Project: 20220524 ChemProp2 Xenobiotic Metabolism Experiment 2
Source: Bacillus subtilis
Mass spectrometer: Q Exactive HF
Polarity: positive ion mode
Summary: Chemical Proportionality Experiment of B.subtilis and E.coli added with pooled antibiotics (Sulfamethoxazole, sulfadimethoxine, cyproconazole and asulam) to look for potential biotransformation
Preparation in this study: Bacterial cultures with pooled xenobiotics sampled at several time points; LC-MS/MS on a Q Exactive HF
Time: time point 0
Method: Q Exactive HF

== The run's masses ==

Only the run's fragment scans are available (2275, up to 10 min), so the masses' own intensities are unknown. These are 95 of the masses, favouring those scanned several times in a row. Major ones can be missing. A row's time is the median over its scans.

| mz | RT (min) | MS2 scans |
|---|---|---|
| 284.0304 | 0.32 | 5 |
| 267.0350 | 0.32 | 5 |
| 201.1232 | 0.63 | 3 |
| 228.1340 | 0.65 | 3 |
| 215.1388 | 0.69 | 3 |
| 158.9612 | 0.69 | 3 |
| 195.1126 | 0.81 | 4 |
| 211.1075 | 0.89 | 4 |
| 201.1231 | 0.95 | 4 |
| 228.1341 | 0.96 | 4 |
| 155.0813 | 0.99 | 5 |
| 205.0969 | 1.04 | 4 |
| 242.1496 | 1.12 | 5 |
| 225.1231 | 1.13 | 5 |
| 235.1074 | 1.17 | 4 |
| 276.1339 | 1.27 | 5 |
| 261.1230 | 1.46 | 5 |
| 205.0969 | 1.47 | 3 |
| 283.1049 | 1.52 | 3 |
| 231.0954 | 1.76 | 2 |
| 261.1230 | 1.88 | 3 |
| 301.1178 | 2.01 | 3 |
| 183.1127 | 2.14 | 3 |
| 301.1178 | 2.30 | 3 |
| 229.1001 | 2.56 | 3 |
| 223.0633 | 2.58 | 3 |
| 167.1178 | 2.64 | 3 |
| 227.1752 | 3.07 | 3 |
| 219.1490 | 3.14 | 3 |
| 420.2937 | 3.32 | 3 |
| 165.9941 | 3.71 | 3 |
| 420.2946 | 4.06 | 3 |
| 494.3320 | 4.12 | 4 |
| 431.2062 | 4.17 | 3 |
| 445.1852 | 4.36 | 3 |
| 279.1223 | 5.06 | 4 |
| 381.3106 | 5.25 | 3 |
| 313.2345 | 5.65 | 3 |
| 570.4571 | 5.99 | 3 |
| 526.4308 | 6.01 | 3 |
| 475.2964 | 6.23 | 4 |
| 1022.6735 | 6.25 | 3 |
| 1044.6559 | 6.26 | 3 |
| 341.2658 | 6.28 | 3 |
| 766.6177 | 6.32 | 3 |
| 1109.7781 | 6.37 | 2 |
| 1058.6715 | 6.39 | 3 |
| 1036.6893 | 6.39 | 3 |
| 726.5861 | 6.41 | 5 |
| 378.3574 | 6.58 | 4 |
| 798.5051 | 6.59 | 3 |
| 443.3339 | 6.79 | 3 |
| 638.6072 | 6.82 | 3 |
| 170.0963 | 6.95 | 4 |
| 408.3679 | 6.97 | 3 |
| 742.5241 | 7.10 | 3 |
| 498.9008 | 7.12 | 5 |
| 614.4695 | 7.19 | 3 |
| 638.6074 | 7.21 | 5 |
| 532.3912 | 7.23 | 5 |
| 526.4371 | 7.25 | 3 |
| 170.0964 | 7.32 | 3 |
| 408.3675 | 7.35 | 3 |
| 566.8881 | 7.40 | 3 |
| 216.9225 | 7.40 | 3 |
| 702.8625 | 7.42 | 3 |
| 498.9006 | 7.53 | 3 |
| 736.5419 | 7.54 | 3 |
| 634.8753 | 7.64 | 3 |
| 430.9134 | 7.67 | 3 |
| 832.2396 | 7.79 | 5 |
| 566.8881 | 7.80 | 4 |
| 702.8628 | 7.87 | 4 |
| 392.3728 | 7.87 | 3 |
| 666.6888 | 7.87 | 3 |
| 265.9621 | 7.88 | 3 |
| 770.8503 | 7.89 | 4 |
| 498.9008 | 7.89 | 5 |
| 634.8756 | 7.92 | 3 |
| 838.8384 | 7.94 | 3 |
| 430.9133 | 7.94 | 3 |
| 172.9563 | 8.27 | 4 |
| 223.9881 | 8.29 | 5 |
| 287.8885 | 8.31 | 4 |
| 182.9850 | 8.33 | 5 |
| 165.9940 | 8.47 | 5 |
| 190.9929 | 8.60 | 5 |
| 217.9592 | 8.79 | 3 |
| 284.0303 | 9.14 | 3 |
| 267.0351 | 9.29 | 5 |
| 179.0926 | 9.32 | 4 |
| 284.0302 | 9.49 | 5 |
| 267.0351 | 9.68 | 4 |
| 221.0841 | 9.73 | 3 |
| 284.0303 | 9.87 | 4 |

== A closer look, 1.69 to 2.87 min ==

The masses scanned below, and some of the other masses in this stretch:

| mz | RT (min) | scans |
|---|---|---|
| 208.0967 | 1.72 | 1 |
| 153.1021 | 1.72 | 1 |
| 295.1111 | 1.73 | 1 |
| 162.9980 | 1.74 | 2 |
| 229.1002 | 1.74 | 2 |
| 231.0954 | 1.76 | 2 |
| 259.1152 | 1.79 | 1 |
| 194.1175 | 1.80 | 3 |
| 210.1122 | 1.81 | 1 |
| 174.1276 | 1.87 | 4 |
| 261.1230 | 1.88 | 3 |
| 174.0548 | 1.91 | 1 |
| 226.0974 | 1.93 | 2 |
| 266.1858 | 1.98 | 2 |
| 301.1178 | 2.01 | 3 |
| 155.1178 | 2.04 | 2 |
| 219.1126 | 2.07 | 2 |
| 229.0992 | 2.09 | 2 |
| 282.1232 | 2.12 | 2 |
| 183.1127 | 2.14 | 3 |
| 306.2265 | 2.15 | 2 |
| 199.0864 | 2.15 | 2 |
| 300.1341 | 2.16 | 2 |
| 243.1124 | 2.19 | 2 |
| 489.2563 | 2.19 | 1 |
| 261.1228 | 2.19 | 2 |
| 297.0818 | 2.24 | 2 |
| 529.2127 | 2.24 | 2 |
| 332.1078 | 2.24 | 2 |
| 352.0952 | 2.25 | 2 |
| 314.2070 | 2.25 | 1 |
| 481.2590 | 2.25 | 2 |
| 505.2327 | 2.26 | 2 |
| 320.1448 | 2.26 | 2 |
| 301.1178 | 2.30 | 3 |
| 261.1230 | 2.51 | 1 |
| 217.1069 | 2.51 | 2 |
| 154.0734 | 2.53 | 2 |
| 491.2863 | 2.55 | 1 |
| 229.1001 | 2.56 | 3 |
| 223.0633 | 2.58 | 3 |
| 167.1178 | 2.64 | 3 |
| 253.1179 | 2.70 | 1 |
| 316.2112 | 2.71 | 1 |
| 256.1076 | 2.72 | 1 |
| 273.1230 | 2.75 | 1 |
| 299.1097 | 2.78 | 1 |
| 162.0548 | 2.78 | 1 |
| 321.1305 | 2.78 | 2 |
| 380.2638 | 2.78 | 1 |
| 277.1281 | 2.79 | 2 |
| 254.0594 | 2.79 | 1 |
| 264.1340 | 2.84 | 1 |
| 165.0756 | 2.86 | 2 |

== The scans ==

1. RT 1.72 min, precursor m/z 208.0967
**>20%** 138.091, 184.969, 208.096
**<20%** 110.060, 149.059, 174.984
Ion C11H14NO3+, likely [M+H]+ of C11H13NO3; structure open. A better scan would help confirm this.
Assigned peaks:
  110.060: C6H8NO+
  138.091: C8H12NO+
  149.059: C9H9O2+
  208.096: precursor

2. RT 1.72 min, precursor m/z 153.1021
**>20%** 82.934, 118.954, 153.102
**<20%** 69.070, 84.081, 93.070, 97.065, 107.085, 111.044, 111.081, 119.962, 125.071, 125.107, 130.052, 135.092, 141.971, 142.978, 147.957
Tentative composition C8H13N2O+. A better scan would help confirm this.

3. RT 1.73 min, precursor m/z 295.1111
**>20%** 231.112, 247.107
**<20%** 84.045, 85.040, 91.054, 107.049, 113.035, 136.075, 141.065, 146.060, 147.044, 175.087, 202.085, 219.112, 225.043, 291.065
Ion C14H19N2O3S+, likely [M+H]+ of C14H18N2O3S; structure open. Class: Carboxylic acids and derivatives.
Assigned peaks:
  84.045: C4H6NO+
  85.040: C3H5N2O+
  91.054: C7H7+
  107.049: C7H7O+
  113.035: C4H5N2O2+
  136.075: C8H10NO+
  141.065: C6H9N2O2+
  146.060: C9H8NO+
  147.044: C9H7O2+
  175.087: C10H11N2O+
  231.112: C13H15N2O2+
  247.107: C13H15N2O3+

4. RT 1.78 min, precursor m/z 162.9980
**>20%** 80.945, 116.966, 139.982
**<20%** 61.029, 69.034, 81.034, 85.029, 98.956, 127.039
Likely inorganic or metal-containing ion. A better scan would help confirm this.

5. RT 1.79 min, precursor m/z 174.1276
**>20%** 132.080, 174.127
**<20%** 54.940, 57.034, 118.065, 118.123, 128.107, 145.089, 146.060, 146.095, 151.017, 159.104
[M+H]+ of C12H15N, probably 2,2,4-Trimethyl-1,2-dihydroquinoline, CC1=CC(C)(C)Nc2ccccc21. A better scan would help confirm this.
Assigned peaks:
  118.065: C8H8N+
  132.080: C9H10N+
  145.089: C10H11N+•
  159.104: C11H13N+•
  174.127: precursor
Ranked candidates for C12H15N [M+H]+:
  0.76 2,2,4-Trimethyl-1,2-dihydroquinoline, CC1=CC(C)(C)Nc2ccccc21
  0.24 not listed

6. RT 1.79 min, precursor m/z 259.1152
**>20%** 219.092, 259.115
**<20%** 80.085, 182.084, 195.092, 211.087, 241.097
Composition C10H20NaO6+; not identified further. This ion alone may not settle the call.

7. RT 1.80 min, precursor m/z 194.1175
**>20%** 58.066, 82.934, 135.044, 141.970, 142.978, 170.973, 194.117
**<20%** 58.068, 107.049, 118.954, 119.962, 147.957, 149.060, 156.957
Composition C11H16NO2+; not identified further. A better scan would help confirm this. Much of the strong signal is not assigned to this ion.

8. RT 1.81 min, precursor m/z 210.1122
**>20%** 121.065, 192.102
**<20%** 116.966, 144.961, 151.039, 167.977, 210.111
Ion C11H16NO3+, likely [M+H]+ of C11H15NO3; structure open.
Assigned peaks:
  121.065: C8H9O+
  151.039: C8H7O3+
  192.102: C11H14NO2+
  210.111: precursor

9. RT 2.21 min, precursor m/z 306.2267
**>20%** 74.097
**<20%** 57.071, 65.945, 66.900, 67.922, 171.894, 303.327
Small ions: 74.097 C4H12N+. Formula candidates: C15H32NO5+, score 0.37.

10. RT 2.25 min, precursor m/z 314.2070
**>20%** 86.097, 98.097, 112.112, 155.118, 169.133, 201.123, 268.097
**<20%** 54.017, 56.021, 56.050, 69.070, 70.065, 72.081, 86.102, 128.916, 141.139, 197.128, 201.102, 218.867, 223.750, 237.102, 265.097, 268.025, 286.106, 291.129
Composition C15H28N3O4+; not identified further. Class: Carboxylic acids and derivatives.
Assigned peaks:
  56.050: C3H6N+
  69.070: C5H9+
  70.065: C4H8N+
  72.081: C4H10N+
  86.097: C5H12N+
  98.097: C6H12N+
  112.112: C7H14N+
  141.139: C8H17N2+
  155.118: C8H15N2O+
  169.133: C9H17N2O+
  197.128: C10H17N2O2+
  201.102: C12H13N2O+
  201.123: C9H17N2O3+

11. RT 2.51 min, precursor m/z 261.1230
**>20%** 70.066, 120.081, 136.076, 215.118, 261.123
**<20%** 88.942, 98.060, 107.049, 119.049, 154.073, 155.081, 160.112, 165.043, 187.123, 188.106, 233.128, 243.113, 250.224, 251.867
Composition C14H17N2O3+; not identified further. Class: Carboxylic acids and derivatives. Possibly formed in the source.
Assigned peaks:
  70.066: C4H8N+
  98.060: C5H8NO+
  107.049: C7H7O+
  119.049: C8H7O+
  120.081: C8H10N+
  136.076: C8H10NO+
  155.081: C7H11N2O2+
  160.112: C11H14N+
  187.123: C12H15N2+
  188.106: C12H14NO+
  215.118: C13H15N2O+
  233.128: C13H17N2O2+
  243.113: C14H15N2O2+
  261.123: precursor

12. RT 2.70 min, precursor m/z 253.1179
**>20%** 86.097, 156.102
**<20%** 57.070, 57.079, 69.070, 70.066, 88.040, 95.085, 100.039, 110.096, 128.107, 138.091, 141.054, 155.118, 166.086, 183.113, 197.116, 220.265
Composition C12H17N2O4+; not identified further. Class: Carboxylic acids and derivatives.
Assigned peaks:
  69.070: C5H9+
  70.066: C4H8N+
  86.097: C5H12N+
  88.040: C3H6NO2+
  100.039: C4H6NO2+
  128.107: C7H14NO+
  156.102: C8H14NO2+
  166.086: C9H12NO2+
  183.113: C9H15N2O2+

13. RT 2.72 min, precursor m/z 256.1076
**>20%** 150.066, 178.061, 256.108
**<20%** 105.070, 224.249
Ion C14H14N3O2+, likely [M+H]+ of C14H13N3O2; structure open.
Assigned peaks:
  150.066: C7H8N3O+
  178.061: C8H8N3O2+
  256.108: precursor

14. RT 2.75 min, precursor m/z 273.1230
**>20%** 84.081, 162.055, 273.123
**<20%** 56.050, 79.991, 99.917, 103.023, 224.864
Ion C15H17N2O3+, likely [M+H]+ of C15H16N2O3; structure open.
Assigned peaks:
  84.081: C5H10N+
  162.055: C9H8NO2+
  273.123: precursor
Ranked candidates for C15H16N2O3 [M+H]+:
  0.26 N-(2-oxochromen-6-yl)piperidine-2-carboxamide, O=C(Nc1ccc2oc(=O)ccc2c1)C1CCCCN1
  0.74 not listed

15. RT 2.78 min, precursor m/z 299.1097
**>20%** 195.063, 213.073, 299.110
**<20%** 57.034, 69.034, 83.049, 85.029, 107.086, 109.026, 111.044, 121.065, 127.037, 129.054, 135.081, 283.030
[M+Na]+ of C12H20O7, probably 3R-[3R-(3R-Hydroxybutyryloxy)-butyryloxy)buteric acid, CC(O)CC(=O)OC(C)CC(=O)OC(C)CC(=O)O.
Assigned peaks:
  69.034: C4H5O+
  83.049: C5H7O+
  85.029: C4H5O2+
  107.086: C8H11+
  127.037: C4H8NaO3+
  135.081: C9H11O+
  195.063: C8H12NaO4+
  213.073: C8H14NaO5+
  299.110: precursor
Ranked candidates for C12H20O7 [M+Na]+:
  0.71 3R-[3R-(3R-Hydroxybutyryloxy)-butyryloxy)buteric acid, CC(O)CC(=O)OC(C)CC(=O)OC(C)CC(=O)O
  0.29 not listed

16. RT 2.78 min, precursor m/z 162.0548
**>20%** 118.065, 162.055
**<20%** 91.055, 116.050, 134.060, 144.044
[M+H]+ of Indole-3-carboxylic acid (C9H7NO2); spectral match. O=C(O)c1c[nH]c2ccccc12. Compound class: Organoheterocyclic compounds / Indoles and derivatives.
Assigned peaks:
  91.055: C7H7+
  116.050: C8H6N+
  118.065: C8H8N+
  134.060: C8H8NO+
  144.044: C9H6NO+
  162.055: precursor

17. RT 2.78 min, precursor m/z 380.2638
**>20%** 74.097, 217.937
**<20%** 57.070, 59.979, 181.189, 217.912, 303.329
Tentative composition C18H38NO7+.
Assigned peaks:
  57.070: C4H9+
  74.097: C4H12N+

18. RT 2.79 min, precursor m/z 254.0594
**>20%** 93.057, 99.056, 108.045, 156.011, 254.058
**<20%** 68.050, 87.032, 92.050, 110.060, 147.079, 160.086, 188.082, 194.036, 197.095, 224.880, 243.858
Ion C10H12N3O3S+, likely [M+H]+ of C10H11N3O3S; structure open. Class: Benzene and substituted derivatives.
Assigned peaks:
  68.050: C4H6N+
  92.050: C6H6N+
  93.057: C6H7N+•
  99.056: C4H7N2O+
  108.045: C6H6NO+
  110.060: C6H8NO+
  147.079: C8H9N3+•
  156.011: C6H6NO2S+
  160.086: C9H10N3+
  188.082: C10H10N3O+
  254.058: precursor

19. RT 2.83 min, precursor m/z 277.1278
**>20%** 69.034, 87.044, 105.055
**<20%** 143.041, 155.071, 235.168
Appears at about the same time as scan 15, and the two masses fit one molecule, C12H20O7, as [M+Na]+ there and [M+H]+ here. The ion is then C12H21O7+.
Assigned peaks:
  69.034: C4H5O+
  87.044: C4H7O2+
  105.055: C4H9O3+
Ranked candidates for C12H20O7 [M+H]+:
  0.61 3R-[3R-(3R-Hydroxybutyryloxy)-butyryloxy)buteric acid, CC(O)CC(=O)OC(C)CC(=O)OC(C)CC(=O)O
  0.39 not listed

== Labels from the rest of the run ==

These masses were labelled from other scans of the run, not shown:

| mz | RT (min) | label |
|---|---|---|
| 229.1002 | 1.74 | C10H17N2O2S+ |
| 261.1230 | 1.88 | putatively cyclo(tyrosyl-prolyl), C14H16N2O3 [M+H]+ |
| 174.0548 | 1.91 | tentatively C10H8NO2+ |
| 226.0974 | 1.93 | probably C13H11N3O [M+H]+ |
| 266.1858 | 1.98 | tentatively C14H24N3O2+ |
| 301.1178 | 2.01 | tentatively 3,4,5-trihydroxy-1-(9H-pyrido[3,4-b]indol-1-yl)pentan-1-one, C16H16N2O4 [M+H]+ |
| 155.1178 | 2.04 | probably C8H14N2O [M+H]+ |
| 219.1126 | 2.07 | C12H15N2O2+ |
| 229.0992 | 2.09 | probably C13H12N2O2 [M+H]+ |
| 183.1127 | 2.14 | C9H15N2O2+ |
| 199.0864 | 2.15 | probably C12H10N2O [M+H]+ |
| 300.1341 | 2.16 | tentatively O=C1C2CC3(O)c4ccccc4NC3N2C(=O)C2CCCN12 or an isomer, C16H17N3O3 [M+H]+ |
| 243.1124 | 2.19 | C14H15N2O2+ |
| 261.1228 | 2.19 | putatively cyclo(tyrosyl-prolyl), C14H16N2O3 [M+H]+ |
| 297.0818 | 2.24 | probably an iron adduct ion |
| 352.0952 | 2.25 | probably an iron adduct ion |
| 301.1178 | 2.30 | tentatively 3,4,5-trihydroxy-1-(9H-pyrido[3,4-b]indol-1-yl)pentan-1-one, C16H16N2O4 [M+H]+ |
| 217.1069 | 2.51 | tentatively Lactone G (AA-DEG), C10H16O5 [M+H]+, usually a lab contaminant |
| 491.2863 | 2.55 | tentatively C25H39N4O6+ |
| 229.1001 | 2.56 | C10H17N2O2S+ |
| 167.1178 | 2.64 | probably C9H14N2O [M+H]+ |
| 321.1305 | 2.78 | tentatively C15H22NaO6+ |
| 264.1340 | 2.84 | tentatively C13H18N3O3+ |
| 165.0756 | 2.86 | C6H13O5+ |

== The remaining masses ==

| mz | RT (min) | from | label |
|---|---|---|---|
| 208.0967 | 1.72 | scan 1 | probably C11H13NO3 [M+H]+ |
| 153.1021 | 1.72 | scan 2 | tentatively C8H13N2O+ |
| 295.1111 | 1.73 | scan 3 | probably C14H18N2O3S [M+H]+ |
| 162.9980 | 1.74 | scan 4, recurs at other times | probably an inorganic or metal-containing ion (perhaps background, or a peak's tail) |
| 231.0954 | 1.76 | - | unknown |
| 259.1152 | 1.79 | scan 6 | probably C10H20NaO6+ |
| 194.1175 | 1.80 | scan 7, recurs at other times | probably C11H16NO2+ (the spectrum may be mixed) (perhaps background, or a peak's tail) |
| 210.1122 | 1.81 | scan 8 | probably C11H15NO3 [M+H]+ |
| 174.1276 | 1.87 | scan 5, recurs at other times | likely 2,2,4-Trimethyl-1,2-dihydroquinoline, C12H15N [M+H]+, usually a lab contaminant (perhaps background, or a peak's tail) |
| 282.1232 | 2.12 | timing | probably [M+H-H2O]+ of the molecule that gives 300.1341 (tentatively O=C1C2CC3(O)c4ccccc4NC3N2C(=O)C2CCCN12 or an isomer) |
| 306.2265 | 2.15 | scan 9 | unknown |
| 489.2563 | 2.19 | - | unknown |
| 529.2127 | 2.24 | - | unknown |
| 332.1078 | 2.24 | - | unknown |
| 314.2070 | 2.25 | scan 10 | C15H28N3O4+ |
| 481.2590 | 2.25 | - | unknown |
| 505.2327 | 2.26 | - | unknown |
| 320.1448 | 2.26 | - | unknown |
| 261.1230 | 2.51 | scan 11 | C14H17N2O3+ |
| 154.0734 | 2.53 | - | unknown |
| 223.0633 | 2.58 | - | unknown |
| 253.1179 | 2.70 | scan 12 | C12H17N2O4+ |
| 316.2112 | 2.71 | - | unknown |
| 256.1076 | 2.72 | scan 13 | probably C14H13N3O2 [M+H]+ |
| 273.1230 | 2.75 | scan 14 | probably C15H16N2O3 [M+H]+ |
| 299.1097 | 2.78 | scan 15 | likely 3R-[3R-(3R-Hydroxybutyryloxy)-butyryloxy)buteric acid, C12H20O7 [M+Na]+ |
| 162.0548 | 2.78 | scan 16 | putatively Indole-3-carboxylic acid, C9H7NO2 [M+H]+ |
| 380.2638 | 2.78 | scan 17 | tentatively C18H38NO7+ |
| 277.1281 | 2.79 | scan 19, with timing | probably [M+H]+ of the molecule that gives 299.1097 (C12H20O7) |
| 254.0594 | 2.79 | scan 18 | probably C10H11N3O3S [M+H]+ |

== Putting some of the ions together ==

- At 2.16 min, 2 masses probably come from one molecule, tentatively O=C1C2CC3(O)c4ccccc4NC3N2C(=O)C2CCCN12 or an isomer (C16H17N3O3): 300.1341 [M+H]+ and 282.1232 [M+H-H2O]+.
- At 2.78 min, 2 masses probably come from one molecule, likely 3R-[3R-(3R-Hydroxybutyryloxy)-butyryloxy)buteric acid (C12H20O7): 299.1097 [M+Na]+ and 277.1281 [M+H]+.